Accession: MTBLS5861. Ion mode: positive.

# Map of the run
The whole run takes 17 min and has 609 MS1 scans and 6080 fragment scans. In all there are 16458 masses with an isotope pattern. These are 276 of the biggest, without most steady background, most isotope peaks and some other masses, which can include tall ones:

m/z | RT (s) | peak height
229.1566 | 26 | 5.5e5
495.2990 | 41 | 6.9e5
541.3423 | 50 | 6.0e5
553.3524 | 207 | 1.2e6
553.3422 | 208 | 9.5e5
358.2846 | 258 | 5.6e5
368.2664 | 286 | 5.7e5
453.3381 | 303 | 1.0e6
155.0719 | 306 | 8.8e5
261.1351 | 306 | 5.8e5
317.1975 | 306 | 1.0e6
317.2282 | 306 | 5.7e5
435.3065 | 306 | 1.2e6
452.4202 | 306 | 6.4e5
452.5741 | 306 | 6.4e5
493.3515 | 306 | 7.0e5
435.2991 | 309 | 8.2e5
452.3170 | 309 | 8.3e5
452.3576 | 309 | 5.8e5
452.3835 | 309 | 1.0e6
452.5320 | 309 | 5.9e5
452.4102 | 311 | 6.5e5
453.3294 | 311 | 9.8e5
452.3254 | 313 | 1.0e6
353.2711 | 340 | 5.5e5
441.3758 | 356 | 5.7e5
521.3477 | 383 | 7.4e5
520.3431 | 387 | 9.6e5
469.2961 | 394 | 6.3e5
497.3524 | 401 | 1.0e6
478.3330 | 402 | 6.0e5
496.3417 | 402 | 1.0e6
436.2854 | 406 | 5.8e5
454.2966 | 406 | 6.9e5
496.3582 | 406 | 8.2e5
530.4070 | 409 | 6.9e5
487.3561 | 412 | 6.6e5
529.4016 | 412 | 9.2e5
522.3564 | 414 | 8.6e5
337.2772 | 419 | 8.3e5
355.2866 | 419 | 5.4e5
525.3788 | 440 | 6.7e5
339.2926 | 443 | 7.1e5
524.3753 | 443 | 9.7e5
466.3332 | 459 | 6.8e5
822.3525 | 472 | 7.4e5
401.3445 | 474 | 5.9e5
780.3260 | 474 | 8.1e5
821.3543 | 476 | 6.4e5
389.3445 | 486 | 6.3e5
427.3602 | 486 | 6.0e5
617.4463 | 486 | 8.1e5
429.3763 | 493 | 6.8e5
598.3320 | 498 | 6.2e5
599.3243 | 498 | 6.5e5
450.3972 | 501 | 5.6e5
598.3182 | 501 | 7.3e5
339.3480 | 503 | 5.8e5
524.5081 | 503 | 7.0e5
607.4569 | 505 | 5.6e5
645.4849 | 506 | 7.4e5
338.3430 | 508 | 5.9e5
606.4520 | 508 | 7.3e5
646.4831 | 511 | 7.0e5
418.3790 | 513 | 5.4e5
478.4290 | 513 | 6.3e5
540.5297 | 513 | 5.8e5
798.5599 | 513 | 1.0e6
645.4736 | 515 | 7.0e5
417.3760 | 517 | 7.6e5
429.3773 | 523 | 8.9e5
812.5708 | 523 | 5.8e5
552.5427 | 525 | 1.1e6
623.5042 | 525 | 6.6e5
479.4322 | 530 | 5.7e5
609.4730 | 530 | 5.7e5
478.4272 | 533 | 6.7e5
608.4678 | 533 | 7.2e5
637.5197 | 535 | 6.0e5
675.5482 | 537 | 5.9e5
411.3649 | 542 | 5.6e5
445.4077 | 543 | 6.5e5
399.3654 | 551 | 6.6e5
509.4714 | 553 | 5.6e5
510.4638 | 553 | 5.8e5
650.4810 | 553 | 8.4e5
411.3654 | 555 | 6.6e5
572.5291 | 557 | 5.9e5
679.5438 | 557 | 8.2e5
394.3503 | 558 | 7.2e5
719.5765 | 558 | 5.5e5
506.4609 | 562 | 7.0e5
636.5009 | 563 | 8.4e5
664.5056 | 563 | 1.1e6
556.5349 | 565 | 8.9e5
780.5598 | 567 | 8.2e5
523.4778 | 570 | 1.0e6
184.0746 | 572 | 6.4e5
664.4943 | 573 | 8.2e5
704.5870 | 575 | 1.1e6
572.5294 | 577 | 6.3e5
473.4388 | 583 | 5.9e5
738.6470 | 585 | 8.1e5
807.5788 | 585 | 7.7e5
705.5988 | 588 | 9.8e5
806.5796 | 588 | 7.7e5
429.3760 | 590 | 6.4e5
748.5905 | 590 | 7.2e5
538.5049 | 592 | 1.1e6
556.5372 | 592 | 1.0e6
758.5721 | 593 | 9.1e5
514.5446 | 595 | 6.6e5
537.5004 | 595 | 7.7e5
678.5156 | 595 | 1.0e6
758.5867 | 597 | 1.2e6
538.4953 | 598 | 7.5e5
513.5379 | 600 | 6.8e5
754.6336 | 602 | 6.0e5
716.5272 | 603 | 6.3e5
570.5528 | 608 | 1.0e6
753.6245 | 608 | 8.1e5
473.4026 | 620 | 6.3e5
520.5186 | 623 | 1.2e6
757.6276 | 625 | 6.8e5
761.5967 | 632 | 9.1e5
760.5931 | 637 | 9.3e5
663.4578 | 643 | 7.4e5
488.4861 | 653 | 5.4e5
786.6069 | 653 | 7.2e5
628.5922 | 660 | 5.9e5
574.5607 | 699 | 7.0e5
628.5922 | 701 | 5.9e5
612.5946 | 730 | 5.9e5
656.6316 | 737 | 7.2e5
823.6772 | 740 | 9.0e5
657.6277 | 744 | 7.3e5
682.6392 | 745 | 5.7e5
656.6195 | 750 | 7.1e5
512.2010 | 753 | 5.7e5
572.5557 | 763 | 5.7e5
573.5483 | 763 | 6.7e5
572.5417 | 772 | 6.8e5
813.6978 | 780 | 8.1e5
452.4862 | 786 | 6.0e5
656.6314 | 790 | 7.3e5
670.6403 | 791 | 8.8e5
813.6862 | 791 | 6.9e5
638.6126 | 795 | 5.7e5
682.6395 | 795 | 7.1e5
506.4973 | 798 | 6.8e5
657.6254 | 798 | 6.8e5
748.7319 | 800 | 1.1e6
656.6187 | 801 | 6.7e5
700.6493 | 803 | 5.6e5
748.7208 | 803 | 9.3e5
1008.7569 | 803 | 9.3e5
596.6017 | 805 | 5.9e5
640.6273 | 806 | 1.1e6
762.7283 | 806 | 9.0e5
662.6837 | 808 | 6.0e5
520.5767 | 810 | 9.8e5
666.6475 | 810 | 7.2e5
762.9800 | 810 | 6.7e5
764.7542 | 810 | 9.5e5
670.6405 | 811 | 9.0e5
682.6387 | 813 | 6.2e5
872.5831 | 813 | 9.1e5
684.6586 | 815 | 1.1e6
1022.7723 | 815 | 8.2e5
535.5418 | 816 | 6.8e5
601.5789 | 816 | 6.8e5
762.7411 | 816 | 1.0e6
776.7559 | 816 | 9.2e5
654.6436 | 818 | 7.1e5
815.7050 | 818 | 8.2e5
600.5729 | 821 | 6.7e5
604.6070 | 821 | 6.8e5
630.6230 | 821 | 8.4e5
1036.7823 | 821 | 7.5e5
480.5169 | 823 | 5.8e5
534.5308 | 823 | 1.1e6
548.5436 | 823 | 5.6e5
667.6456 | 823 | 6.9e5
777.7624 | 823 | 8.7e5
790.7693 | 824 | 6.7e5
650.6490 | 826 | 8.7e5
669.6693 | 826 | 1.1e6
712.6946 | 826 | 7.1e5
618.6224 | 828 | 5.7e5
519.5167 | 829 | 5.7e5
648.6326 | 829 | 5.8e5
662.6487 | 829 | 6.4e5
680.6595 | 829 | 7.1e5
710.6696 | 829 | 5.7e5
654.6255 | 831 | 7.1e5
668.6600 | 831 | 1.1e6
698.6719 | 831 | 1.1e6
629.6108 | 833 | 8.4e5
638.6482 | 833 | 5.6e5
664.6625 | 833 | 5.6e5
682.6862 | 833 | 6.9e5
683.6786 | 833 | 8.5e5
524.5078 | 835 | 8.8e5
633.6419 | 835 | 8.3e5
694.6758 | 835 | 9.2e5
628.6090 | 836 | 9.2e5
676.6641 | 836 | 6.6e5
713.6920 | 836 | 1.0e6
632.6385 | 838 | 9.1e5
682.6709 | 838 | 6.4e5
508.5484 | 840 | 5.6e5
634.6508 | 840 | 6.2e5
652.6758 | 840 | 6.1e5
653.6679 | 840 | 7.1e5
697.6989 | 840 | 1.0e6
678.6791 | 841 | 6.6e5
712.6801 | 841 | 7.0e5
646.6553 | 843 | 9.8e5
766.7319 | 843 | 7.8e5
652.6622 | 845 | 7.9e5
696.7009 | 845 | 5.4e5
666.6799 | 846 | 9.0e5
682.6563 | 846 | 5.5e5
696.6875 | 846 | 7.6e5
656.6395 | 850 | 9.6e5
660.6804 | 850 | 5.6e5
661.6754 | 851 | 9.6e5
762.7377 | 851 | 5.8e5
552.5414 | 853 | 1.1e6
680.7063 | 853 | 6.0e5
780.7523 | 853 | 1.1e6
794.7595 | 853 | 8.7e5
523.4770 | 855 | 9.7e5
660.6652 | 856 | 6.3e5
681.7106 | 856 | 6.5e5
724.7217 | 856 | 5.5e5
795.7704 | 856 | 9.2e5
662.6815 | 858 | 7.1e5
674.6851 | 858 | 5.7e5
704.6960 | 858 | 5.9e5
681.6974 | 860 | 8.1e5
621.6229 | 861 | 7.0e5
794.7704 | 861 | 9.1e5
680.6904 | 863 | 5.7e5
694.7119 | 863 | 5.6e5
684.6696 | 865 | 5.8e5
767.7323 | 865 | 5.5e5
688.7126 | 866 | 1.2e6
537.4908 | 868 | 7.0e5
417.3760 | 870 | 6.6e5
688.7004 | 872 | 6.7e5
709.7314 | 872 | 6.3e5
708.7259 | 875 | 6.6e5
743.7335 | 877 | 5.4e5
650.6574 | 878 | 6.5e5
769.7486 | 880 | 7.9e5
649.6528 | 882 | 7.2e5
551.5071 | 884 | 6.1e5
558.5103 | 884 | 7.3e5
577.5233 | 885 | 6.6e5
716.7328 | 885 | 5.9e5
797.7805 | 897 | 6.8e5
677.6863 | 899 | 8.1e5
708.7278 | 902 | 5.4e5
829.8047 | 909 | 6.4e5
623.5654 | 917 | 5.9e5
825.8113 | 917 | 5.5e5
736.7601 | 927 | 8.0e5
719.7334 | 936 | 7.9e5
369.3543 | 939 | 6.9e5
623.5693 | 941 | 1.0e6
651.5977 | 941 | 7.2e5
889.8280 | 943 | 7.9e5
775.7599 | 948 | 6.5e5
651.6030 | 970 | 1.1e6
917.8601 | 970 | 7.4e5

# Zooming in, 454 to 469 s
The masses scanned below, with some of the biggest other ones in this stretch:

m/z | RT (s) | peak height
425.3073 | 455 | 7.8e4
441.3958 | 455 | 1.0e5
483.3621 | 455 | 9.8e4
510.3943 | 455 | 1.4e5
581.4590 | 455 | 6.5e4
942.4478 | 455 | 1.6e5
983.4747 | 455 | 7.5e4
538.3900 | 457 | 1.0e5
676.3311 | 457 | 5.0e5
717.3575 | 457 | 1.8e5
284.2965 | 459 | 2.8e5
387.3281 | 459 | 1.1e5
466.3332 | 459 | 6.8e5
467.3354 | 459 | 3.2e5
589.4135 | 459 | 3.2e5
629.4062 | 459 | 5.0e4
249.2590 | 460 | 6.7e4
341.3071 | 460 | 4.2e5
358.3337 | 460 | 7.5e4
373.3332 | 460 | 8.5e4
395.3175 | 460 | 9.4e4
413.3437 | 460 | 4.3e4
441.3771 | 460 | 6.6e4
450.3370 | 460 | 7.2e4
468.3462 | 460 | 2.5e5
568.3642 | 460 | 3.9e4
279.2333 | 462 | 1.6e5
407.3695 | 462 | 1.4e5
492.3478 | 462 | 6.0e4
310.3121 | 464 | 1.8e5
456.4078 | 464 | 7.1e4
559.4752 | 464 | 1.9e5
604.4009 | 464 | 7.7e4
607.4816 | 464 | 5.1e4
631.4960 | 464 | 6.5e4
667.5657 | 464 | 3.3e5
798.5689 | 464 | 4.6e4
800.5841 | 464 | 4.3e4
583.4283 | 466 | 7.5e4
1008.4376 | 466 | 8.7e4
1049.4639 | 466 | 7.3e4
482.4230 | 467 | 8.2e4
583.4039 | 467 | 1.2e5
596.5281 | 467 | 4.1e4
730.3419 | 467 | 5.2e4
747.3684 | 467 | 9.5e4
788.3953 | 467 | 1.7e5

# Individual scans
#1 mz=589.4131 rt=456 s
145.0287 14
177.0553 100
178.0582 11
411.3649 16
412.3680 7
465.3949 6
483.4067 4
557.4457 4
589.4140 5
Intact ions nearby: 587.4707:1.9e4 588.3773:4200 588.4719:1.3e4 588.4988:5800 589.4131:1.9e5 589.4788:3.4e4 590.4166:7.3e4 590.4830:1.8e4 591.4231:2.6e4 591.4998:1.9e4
C35H57O7+; most likely C35H56O7 as [M+H]+. No structure assigned. Estimated probability 0.72.
Chance of each structure for C35H56O7 [M+H]+:
  0.40 COc1cc(C=CC(=O)OCC2COC(=O)CCCCCCCCCCCCCCCCCCCCCO2)ccc1O
  0.60 not listed
Peak assignments:
  589.4140 precursor
  465.3949 C29H53O4+ (loss of C6H4O3)
  411.3649 C29H47O+ (loss of C6H10O6)
  177.0553 C10H9O3+
  145.0287 C9H5O2+

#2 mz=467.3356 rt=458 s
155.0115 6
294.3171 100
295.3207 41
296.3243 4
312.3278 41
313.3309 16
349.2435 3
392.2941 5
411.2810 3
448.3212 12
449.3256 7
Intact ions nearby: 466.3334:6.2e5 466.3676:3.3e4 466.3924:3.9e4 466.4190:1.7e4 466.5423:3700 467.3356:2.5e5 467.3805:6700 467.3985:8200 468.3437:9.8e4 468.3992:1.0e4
Probably LPE O-18:1, C23H48NO6P, as [M+H]+. What was isolated is the M+1 isotope of that ion. Estimated probability 0.89.

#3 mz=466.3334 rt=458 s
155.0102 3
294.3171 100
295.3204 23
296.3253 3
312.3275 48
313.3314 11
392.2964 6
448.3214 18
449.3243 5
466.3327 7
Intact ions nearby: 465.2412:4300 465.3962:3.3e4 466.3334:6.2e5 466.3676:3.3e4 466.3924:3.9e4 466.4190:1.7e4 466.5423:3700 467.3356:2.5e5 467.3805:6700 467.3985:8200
C23H49NO6P+; most likely C23H48NO6P as [M+H]+. No structure assigned. Estimated probability 0.98. Class: Glycerophospholipids.
Chance of each structure for C23H48NO6P [M+H]+:
  0.09 CCCCCCCCC=CCCCCCCCCNCCOP(=O)(O)OCC(O)CO (in silico)
  0.91 not listed
Peak assignments:
  466.3327 precursor
  448.3214 C23H47NO5P+ (loss of H2O)
  392.2964 C20H43NO4P+ (loss of C3H6O2)
  312.3275 C20H42NO+ (loss of C3H7O5P)
  294.3171 C20H40N+ (loss of C3H9O6P)

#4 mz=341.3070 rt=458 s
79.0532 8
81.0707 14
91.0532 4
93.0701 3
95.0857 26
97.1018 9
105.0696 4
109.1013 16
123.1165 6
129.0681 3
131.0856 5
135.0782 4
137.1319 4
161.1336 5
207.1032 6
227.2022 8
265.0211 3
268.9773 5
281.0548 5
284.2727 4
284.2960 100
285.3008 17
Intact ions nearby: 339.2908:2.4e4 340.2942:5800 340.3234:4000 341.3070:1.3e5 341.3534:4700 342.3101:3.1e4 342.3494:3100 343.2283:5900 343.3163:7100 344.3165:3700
Tentative composition C21H41O3+. Much of the strong signal is not assigned to this ion.

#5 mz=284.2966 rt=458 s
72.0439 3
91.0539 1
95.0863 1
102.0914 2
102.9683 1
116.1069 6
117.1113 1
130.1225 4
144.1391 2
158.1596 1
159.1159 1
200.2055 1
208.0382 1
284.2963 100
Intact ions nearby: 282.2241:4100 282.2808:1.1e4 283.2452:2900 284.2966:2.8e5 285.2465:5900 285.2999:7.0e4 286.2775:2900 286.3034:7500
Tentative composition C18H38NO+. A better scan would help confirm this. Estimated probability 0.84.
Peak assignments:
  284.2963 precursor
  144.1391 C8H18NO+ (loss of C10H20)
  130.1225 C7H16NO+ (loss of C11H22)
  116.1069 C6H14NO+ (loss of C12H24)
  102.0914 C5H12NO+ (loss of C13H26)
  95.0863 C7H11+
  72.0439 C3H6NO+

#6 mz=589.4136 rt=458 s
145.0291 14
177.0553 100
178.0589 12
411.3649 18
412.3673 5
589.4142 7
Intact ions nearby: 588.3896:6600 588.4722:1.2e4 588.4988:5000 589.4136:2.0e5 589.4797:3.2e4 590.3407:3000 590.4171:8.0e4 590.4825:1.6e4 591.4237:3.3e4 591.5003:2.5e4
C35H57O7+; most likely C35H56O7 as [M+H]+. No structure assigned. Estimated probability 0.73.
Chance of each structure for C35H56O7 [M+H]+:
  0.40 COc1cc(C=CC(=O)OCC2COC(=O)CCCCCCCCCCCCCCCCCCCCCO2)ccc1O
  0.60 not listed
Peak assignments:
  589.4142 precursor
  411.3649 C29H47O+ (loss of C6H10O6)
  177.0553 C10H9O3+
  145.0291 C9H5O2+

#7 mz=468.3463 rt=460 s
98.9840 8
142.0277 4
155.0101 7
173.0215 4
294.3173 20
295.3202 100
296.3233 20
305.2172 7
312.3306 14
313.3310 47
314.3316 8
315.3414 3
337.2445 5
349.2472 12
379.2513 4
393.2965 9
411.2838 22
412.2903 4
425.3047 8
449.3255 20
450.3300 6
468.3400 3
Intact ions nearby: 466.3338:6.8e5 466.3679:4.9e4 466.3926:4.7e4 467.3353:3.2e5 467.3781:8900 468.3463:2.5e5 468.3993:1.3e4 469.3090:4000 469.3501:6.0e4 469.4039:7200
Ion formula C23H51NO6P+; adduct and structure open.

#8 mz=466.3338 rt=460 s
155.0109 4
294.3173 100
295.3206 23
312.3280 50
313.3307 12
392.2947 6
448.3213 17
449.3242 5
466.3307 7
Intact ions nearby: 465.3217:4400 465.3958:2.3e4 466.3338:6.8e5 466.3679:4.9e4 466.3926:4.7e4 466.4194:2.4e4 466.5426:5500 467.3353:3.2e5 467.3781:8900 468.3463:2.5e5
C23H49NO6P+; most likely C23H48NO6P as [M+H]+. No structure assigned. Estimated probability 0.98. Class: Glycerophospholipids.
Chance of each structure for C23H48NO6P [M+H]+:
  0.09 CCCCCCCCC=CCCCCCCCCNCCOP(=O)(O)OCC(O)CO (in silico)
  0.91 not listed
Peak assignments:
  466.3307 precursor
  448.3213 C23H47NO5P+ (loss of H2O)
  392.2947 C20H43NO4P+ (loss of C3H6O2)
  312.3280 C20H42NO+ (loss of C3H7O5P)
  294.3173 C20H40N+ (loss of C3H9O6P)

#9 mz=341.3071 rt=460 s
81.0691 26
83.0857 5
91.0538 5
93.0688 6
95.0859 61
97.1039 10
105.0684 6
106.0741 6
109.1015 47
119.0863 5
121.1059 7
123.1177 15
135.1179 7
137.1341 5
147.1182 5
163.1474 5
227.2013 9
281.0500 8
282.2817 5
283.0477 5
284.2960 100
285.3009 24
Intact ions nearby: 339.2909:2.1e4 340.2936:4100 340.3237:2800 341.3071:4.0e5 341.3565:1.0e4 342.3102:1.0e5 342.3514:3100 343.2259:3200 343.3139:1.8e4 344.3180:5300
Tentative composition C21H41O3+. Estimated probability 0.51.
Peak assignments:
  227.2013 C14H27O2+ (loss of C7H14O)
  147.1182 C11H15+
  135.1179 C10H15+
  123.1177 C9H15+
  119.0863 C9H11+
  109.1015 C8H13+
  95.0859 C7H11+
  91.0538 C7H7+
  83.0857 C6H11+
  81.0691 C6H9+

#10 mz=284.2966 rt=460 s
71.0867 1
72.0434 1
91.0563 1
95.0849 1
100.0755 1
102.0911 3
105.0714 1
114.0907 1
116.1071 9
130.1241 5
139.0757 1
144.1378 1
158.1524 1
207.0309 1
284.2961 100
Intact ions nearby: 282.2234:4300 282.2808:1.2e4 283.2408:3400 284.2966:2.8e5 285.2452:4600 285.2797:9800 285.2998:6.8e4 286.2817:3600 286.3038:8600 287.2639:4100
Tentative composition C18H38NO+. A better scan would help confirm this. Estimated probability 0.84.
Peak assignments:
  284.2961 precursor
  144.1378 C8H18NO+ (loss of C10H20)
  130.1241 C7H16NO+ (loss of C11H22)
  116.1071 C6H14NO+ (loss of C12H24)
  114.0907 C6H12NO+ (loss of C12H26)
  102.0911 C5H12NO+ (loss of C13H26)
  100.0755 C5H10NO+ (loss of C13H28)
  95.0849 C7H11+
  71.0867 C5H11+

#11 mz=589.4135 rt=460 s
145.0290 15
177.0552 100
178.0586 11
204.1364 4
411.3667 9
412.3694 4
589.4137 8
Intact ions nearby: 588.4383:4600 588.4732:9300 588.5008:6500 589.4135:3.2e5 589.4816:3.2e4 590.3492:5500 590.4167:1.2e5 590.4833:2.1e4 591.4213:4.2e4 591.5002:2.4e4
C35H57O7+; most likely C35H56O7 as [M+H]+. No structure assigned. Estimated probability 0.73.
Chance of each structure for C35H56O7 [M+H]+:
  0.40 COc1cc(C=CC(=O)OCC2COC(=O)CCCCCCCCCCCCCCCCCCCCCO2)ccc1O
  0.60 not listed
Peak assignments:
  589.4137 precursor
  177.0552 C10H9O3+
  145.0290 C9H5O2+

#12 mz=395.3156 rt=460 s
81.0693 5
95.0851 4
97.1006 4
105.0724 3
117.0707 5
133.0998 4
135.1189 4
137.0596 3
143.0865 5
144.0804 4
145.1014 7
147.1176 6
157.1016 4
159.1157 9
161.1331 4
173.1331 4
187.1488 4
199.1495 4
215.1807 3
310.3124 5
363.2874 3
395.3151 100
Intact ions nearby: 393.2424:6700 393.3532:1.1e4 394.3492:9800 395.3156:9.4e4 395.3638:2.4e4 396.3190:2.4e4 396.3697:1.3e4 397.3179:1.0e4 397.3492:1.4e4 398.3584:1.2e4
Losses from the precursor: CH4O to 363.2874. Small ions: 173.1331 C13H17+, 161.1331 C12H17+, 157.1016 C12H13+, 147.1176 C11H15+, 145.1014 C11H13+, 143.0865 C11H11+, 117.0707 C9H9+, 97.1006 C7H13+. Ranked ion formulas (unconfirmed): C22H44NaO4+, score 0.49. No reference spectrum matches.

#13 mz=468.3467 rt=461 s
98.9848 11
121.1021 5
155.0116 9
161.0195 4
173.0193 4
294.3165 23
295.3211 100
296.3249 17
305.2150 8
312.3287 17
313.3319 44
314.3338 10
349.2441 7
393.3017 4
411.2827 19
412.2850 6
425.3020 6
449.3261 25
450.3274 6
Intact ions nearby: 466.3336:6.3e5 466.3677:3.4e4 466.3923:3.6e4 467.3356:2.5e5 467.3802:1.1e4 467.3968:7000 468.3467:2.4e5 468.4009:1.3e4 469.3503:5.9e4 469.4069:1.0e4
Ion formula C23H51NO6P+; adduct and structure open.

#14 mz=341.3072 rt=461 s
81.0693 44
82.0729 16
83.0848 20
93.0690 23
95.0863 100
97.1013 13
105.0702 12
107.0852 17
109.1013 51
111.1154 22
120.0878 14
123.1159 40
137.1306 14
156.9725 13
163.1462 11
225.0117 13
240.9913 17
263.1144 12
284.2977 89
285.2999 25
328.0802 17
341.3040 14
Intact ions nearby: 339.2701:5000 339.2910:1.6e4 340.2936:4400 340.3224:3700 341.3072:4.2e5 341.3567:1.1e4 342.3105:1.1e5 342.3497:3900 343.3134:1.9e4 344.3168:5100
Tentative composition C21H41O3+.

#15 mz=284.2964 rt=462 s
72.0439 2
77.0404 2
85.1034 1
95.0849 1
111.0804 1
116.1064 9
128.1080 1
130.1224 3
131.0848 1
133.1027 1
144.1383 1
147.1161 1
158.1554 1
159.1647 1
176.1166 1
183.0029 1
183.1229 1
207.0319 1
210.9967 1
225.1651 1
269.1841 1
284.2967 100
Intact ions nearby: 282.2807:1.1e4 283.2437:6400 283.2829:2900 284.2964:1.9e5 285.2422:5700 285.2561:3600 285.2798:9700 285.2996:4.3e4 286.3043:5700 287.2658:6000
Tentative composition C18H38NO+. Estimated probability 0.86.
Peak assignments:
  284.2967 precursor
  158.1554 C9H20NO+ (loss of C9H18)
  144.1383 C8H18NO+ (loss of C10H20)
  130.1224 C7H16NO+ (loss of C11H22)
  128.1080 C7H14NO+ (loss of C11H24)
  116.1064 C6H14NO+ (loss of C12H24)
  111.0804 C7H11O+
  95.0849 C7H11+
  72.0439 C3H6NO+

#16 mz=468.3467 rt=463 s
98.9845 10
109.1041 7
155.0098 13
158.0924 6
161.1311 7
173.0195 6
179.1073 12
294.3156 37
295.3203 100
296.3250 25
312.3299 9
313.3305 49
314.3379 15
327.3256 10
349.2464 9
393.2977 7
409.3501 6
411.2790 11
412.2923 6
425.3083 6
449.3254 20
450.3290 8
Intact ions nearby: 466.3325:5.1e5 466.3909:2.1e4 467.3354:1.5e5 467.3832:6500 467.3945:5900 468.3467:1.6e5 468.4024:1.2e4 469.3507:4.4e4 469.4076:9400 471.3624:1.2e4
Ion formula C23H51NO6P+; adduct and structure open.

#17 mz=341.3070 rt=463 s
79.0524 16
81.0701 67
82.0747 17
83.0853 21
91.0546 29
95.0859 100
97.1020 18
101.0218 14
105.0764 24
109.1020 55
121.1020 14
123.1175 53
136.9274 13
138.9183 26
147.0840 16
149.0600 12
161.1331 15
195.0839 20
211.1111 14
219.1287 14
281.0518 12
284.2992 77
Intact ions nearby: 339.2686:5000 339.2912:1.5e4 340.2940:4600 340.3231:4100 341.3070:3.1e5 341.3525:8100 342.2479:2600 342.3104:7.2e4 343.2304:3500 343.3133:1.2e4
Ion formula C21H41O3+; adduct and structure open. Estimated probability 0.95.
Peak assignments:
  161.1331 C12H17+
  123.1175 C9H15+
  121.1020 C9H13+
  109.1020 C8H13+
  97.1020 C7H13+
  95.0859 C7H11+
  91.0546 C7H7+
  83.0853 C6H11+
  81.0701 C6H9+

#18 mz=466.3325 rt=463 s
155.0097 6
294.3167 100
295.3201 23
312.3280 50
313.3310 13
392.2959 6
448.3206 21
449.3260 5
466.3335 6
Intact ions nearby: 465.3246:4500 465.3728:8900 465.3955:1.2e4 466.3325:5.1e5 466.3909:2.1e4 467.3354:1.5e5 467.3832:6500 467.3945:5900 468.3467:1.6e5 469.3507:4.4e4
C23H49NO6P+; most likely C23H48NO6P as [M+H]+. No structure assigned. Estimated probability 0.98. Class: Glycerophospholipids.
Chance of each structure for C23H48NO6P [M+H]+:
  0.09 CCCCCCCCC=CCCCCCCCCNCCOP(=O)(O)OCC(O)CO (in silico)
  0.91 not listed
Peak assignments:
  466.3335 precursor
  448.3206 C23H47NO5P+ (loss of H2O)
  392.2959 C20H43NO4P+ (loss of C3H6O2)
  312.3280 C20H42NO+ (loss of C3H7O5P)
  294.3167 C20H40N+ (loss of C3H9O6P)

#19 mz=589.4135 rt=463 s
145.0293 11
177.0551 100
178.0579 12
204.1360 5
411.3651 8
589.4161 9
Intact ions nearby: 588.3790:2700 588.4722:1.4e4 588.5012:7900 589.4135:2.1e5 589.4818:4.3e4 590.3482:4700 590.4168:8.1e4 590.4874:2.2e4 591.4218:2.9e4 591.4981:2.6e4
C35H57O7+; most likely C35H56O7 as [M+H]+. No structure assigned. Estimated probability 0.72.
Chance of each structure for C35H56O7 [M+H]+:
  0.40 COc1cc(C=CC(=O)OCC2COC(=O)CCCCCCCCCCCCCCCCCCCCCO2)ccc1O
  0.60 not listed
Peak assignments:
  589.4161 precursor
  411.3651 C29H47O+ (loss of C6H10O6)
  177.0551 C10H9O3+
  145.0293 C9H5O2+

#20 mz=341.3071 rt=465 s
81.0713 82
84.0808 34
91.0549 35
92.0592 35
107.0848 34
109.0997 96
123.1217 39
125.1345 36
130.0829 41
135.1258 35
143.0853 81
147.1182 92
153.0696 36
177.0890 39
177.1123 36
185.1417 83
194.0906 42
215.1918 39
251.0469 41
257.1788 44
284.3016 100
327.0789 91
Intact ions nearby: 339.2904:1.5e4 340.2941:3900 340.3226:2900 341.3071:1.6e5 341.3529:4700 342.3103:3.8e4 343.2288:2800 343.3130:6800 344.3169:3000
Small ions: 91.0549 C7H7+, 84.0808 C5H10N+. No confident formula. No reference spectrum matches.

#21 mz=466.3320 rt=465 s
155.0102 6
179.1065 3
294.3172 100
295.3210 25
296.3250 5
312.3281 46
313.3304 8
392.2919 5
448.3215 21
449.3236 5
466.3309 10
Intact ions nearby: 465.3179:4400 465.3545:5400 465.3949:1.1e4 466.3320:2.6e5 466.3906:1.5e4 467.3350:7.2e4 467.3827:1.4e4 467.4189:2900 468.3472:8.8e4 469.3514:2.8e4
C23H49NO6P+; most likely C23H48NO6P as [M+H]+. No structure assigned. Estimated probability 0.97.
Chance of each structure for C23H48NO6P [M+H]+:
  0.09 CCCCCCCCC=CCCCCCCCCNCCOP(=O)(O)OCC(O)CO (in silico)
  0.91 not listed
Peak assignments:
  466.3309 precursor
  448.3215 C23H47NO5P+ (loss of H2O)
  392.2919 C20H43NO4P+ (loss of C3H6O2)
  312.3281 C20H42NO+ (loss of C3H7O5P)
  294.3172 C20H40N+ (loss of C3H9O6P)
  155.0102 C3H8O5P+

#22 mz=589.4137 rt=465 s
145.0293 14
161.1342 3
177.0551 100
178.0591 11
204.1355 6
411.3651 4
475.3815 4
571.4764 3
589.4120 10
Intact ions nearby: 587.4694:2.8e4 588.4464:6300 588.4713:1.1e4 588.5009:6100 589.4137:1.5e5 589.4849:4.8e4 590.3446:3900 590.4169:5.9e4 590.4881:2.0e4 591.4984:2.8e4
C35H57O7+; most likely C35H56O7 as [M+H]+. No structure assigned. Estimated probability 0.71.
Chance of each structure for C35H56O7 [M+H]+:
  0.40 COc1cc(C=CC(=O)OCC2COC(=O)CCCCCCCCCCCCCCCCCCCCCO2)ccc1O
  0.60 not listed
Peak assignments:
  589.4120 precursor
  475.3815 C30H51O4+ (loss of C5H6O3)
  411.3651 C29H47O+ (loss of C6H10O6)
  177.0551 C10H9O3+
  145.0293 C9H5O2+

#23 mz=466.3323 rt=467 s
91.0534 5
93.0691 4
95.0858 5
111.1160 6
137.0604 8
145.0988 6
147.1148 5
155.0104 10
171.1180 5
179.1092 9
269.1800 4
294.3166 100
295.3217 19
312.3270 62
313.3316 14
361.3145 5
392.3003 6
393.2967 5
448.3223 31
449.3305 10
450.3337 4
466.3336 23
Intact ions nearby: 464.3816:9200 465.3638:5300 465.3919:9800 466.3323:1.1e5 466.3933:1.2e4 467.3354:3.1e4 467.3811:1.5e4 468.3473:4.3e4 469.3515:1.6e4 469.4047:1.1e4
C23H49NO6P+; most likely C23H48NO6P as [M+H]+. No structure assigned. Estimated probability 0.93. Class: Glycerophospholipids.
Peak assignments:
  466.3336 precursor
  448.3223 C23H47NO5P+ (loss of H2O)
  312.3270 C20H42NO+ (loss of C3H7O5P)
  294.3166 C20H40N+ (loss of C3H9O6P)
  171.1180 C13H15+
  155.0104 C3H8O5P+
  137.0604 C8H9O2+
  95.0858 C7H11+

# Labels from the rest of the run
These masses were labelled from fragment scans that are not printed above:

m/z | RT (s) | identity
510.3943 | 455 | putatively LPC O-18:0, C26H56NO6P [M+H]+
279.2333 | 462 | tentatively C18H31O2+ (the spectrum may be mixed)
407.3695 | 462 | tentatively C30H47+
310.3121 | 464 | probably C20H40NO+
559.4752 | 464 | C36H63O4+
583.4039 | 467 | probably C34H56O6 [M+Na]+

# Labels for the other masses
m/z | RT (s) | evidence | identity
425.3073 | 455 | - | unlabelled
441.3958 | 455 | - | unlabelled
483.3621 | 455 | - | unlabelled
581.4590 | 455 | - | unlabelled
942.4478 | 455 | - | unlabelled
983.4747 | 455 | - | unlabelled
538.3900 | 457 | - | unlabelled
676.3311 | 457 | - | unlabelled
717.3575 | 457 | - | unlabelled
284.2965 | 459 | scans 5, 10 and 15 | tentatively C18H38NO+
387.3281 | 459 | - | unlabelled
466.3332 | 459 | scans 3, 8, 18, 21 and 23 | probably C23H48NO6P [M+H]+
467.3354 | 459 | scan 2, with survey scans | probably an isotope peak of 466.3332
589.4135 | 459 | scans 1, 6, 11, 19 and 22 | probably C35H56O7 [M+H]+
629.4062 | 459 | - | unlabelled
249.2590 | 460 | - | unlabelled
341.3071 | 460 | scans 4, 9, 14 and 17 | tentatively C21H41O3+ (the spectrum may be mixed)
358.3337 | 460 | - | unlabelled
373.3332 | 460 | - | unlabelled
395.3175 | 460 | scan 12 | unlabelled
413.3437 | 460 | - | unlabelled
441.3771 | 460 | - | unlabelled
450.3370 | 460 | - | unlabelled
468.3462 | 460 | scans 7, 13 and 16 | probably C23H51NO6P+
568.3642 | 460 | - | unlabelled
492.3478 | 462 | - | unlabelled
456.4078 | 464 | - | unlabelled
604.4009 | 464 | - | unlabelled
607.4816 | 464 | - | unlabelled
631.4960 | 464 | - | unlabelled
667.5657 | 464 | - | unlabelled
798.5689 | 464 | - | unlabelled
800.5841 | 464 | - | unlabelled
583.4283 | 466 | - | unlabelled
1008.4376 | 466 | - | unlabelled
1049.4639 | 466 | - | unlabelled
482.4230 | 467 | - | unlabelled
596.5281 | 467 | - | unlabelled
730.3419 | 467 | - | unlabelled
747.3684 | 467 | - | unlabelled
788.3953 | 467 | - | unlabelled